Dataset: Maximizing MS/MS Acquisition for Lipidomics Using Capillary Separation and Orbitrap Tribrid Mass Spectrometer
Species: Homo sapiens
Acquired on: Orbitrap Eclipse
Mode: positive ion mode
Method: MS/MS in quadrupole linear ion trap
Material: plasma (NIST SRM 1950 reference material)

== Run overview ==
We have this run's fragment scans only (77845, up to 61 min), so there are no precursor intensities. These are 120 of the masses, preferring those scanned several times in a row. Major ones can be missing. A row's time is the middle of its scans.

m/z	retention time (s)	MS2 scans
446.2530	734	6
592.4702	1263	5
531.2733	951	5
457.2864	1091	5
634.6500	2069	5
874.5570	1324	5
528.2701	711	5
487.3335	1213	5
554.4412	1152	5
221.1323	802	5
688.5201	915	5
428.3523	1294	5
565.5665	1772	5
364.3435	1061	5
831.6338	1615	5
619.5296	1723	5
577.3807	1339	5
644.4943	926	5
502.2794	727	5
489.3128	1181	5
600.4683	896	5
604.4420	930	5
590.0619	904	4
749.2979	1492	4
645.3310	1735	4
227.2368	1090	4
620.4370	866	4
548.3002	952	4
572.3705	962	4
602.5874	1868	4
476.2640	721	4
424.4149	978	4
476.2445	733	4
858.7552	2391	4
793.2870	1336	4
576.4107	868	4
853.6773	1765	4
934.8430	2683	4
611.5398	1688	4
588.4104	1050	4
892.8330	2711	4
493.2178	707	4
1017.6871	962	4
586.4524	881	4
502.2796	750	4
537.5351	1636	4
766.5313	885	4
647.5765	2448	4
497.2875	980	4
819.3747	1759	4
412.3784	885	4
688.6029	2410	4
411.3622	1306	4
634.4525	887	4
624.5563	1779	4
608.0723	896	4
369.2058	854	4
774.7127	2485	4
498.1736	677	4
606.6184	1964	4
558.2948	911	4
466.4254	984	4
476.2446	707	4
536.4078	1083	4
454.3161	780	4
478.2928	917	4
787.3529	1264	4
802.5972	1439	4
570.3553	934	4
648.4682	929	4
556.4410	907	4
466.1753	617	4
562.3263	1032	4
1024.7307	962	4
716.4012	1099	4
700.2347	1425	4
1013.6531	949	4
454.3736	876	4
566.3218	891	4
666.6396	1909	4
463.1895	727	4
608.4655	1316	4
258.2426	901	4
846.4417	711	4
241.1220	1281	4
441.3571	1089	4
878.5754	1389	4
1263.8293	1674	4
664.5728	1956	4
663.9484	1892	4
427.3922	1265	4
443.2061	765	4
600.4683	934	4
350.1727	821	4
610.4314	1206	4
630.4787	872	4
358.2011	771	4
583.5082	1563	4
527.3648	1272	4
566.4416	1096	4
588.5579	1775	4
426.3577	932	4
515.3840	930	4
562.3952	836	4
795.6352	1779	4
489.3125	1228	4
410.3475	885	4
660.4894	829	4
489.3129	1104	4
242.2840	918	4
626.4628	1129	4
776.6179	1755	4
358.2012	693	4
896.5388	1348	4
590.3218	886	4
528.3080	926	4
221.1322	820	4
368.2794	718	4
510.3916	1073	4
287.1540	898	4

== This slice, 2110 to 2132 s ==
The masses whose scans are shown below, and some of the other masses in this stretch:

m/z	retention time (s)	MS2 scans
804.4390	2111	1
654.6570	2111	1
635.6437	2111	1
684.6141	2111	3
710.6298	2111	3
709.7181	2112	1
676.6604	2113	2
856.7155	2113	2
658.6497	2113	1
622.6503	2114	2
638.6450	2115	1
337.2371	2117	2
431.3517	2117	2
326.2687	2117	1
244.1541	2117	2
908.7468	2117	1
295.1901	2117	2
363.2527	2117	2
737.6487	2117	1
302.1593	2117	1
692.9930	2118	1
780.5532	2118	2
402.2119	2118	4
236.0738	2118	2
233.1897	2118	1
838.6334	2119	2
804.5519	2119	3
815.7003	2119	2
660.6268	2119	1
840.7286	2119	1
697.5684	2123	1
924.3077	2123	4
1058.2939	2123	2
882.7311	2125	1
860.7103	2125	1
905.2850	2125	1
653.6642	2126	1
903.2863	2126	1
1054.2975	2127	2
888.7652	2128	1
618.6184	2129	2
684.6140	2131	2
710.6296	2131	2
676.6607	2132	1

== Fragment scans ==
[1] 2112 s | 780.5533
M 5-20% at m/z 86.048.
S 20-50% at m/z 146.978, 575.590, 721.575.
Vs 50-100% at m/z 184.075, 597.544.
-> Lipid PC 36:5 (C44H78NO8P, [M+H]+); chains and positions are not fixed. Estimated probability 1.00.
Assigned peaks: 184.075 C12H10NO+; 597.544 C37H73O5+

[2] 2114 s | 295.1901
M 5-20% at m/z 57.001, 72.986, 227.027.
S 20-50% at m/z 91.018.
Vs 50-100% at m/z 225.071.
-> Reads as siloxane background ion. This scan alone may not settle the call. Estimated probability 0.93.

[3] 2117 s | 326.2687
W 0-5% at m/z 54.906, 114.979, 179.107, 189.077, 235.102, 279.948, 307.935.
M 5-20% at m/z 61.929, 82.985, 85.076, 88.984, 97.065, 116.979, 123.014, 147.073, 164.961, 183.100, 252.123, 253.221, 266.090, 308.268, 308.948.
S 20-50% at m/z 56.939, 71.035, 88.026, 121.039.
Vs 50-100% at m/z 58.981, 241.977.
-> Unassigned.

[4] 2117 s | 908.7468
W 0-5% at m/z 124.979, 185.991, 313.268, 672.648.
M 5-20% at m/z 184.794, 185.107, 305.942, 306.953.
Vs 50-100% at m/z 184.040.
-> Tentative composition C54H103NO7P+. This scan alone may not settle the call.

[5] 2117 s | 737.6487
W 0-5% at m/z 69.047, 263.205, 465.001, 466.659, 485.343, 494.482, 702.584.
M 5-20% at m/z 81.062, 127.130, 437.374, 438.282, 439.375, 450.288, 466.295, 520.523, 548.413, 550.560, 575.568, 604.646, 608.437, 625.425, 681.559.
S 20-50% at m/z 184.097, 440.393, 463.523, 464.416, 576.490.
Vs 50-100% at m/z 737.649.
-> Tentative composition C45H86NO6+. The selected precursor is its M+1 isotope peak.

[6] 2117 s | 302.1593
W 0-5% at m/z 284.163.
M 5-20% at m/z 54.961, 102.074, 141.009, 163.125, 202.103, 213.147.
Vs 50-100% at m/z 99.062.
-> The ion is C14H24NO6+. This scan alone may not settle the call. Much of the strong signal is not assigned to this ion.

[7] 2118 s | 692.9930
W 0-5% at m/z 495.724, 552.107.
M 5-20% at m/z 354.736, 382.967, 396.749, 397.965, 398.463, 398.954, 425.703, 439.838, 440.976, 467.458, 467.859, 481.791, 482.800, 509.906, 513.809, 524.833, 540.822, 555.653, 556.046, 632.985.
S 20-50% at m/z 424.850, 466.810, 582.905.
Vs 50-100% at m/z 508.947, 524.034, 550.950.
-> Reads as inorganic or metal-containing ion. Estimated probability 0.65.

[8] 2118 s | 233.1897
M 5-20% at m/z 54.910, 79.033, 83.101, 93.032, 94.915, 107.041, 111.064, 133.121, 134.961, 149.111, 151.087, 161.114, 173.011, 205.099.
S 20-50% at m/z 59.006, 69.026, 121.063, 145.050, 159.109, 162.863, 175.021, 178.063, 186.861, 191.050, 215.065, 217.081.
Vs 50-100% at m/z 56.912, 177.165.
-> Unassigned.

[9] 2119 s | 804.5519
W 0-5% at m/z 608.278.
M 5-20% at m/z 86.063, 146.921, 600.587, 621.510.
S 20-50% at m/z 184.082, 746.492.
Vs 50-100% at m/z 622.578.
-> The ion is C44H80NNaO8P+. This scan alone may not settle the call.

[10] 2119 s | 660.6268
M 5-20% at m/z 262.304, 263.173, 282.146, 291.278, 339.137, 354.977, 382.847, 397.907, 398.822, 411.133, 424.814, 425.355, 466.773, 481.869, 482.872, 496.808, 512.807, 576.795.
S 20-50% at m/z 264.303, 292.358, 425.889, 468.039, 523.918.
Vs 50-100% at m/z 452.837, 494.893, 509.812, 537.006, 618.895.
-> Reads as inorganic or metal-containing ion. Estimated probability 0.65.

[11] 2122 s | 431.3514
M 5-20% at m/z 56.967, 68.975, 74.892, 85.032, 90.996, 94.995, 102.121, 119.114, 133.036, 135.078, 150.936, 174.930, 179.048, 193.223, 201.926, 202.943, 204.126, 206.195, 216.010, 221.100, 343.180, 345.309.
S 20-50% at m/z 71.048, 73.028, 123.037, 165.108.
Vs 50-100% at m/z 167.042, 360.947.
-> Tentative composition C28H47O3+. This scan alone may not settle the call. Much of the strong signal is not assigned to this ion.

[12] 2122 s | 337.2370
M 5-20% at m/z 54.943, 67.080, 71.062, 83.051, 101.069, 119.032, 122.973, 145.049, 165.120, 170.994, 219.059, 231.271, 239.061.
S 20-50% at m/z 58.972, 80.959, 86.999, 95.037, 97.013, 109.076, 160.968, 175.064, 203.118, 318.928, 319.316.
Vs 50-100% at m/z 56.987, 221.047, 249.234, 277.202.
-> Tentative composition C20H33O4+. This scan alone may not settle the call. Much of the strong signal is not assigned to this ion.

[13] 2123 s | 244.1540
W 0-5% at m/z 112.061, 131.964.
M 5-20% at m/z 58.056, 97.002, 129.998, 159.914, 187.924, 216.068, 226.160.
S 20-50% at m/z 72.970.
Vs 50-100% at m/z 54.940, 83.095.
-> Tentative composition C12H22NO4+. This scan alone may not settle the call. Much of the strong signal is not assigned to this ion.

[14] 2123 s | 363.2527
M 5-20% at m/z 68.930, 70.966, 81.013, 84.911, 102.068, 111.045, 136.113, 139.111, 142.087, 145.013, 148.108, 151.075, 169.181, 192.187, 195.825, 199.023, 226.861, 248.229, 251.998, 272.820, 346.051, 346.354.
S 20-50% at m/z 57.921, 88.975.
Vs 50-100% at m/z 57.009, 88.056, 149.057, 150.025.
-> Tentative composition C22H35O4+. Much of the strong signal is not assigned to this ion.

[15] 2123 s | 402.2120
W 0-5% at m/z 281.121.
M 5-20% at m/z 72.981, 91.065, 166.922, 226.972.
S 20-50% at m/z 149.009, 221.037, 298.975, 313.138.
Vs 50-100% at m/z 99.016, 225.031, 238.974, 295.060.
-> Reads as siloxane background ion. This scan alone may not settle the call. Estimated probability 0.93.

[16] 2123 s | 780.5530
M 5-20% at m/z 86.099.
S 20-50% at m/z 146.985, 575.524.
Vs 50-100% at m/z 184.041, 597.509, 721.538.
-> Tentative composition C44H79NO8P+. This scan alone may not settle the call.

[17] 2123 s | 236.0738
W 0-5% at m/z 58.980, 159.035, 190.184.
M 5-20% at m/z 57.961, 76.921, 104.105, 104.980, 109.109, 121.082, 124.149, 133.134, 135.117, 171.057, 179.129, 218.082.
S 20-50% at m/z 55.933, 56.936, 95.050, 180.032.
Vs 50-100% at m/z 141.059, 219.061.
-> The ion is C12H14NO2S+. This scan alone may not settle the call. Much of the strong signal is not assigned to this ion.

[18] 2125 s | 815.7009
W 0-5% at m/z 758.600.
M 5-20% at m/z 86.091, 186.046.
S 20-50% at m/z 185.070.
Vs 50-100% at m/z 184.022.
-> Tentative composition C47H96N2O6P+. Much of the strong signal is not assigned to this ion.

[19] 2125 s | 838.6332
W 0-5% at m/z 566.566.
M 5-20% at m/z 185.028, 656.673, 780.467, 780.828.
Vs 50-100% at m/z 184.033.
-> Tentative composition C48H89NO8P+.

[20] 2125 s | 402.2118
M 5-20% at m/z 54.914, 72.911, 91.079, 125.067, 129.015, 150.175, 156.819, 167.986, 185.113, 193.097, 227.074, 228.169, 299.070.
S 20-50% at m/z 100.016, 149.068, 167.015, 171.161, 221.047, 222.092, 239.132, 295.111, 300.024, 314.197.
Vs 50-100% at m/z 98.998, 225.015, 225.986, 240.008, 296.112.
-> Reads as siloxane background ion. This scan alone may not settle the call. Estimated probability 0.93.

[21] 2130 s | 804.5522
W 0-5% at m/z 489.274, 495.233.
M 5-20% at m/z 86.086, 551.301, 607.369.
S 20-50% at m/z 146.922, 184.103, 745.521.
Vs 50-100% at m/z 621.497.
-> C44H80NNaO8P+; most likely C44H80NO8P as [M+Na]+. No structure assigned. This scan alone may not settle the call. Estimated probability 0.88.
Assigned peaks: 489.274 C26H43NaO5P+

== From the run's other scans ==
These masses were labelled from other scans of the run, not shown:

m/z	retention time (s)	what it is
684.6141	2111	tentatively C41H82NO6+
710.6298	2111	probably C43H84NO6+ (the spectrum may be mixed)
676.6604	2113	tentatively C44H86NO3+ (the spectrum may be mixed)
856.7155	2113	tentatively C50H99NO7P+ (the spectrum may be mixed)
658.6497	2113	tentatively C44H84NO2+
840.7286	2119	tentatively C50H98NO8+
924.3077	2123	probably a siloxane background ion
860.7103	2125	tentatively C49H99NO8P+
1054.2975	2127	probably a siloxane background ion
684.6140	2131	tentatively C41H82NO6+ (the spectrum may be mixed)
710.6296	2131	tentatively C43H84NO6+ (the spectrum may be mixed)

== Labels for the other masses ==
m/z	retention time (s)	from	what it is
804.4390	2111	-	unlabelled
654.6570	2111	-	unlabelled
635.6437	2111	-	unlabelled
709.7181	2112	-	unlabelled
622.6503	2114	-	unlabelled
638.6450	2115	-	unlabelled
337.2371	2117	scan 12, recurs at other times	tentatively C20H33O4+ (the spectrum may be mixed) (perhaps background, or a peak's tail)
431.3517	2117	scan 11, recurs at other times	tentatively C28H47O3+ (the spectrum may be mixed) (perhaps background, or a peak's tail)
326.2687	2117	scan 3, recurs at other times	unlabelled (perhaps background, or a peak's tail)
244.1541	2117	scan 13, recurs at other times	tentatively C12H22NO4+ (the spectrum may be mixed) (perhaps background, or a peak's tail)
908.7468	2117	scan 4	tentatively C54H103NO7P+
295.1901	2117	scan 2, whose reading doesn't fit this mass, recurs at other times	unlabelled (perhaps background, or a peak's tail)
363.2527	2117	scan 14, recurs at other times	tentatively C22H35O4+ (the spectrum may be mixed) (perhaps background, or a peak's tail)
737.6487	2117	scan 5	perhaps an isotope peak of C45H86NO6+
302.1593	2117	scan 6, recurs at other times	probably C14H24NO6+ (the spectrum may be mixed) (perhaps background, or a peak's tail)
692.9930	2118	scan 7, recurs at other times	probably an inorganic or metal-containing ion (perhaps background, or a peak's tail)
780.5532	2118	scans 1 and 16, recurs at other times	PC 36:5, C44H78NO8P [M+H]+ (perhaps background, or a peak's tail)
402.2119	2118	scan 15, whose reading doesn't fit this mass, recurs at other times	unlabelled (perhaps background, or a peak's tail)
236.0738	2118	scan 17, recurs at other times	probably C12H14NO2S+ (the spectrum may be mixed) (perhaps background, or a peak's tail)
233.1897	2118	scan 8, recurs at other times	unlabelled (perhaps background, or a peak's tail)
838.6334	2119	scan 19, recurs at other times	tentatively C48H89NO8P+ (perhaps background, or a peak's tail)
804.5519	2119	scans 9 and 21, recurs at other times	probably C44H80NO8P [M+Na]+ (perhaps background, or a peak's tail)
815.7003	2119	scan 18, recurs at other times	tentatively C47H96N2O6P+ (the spectrum may be mixed) (perhaps background, or a peak's tail)
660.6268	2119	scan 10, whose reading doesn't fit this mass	unlabelled
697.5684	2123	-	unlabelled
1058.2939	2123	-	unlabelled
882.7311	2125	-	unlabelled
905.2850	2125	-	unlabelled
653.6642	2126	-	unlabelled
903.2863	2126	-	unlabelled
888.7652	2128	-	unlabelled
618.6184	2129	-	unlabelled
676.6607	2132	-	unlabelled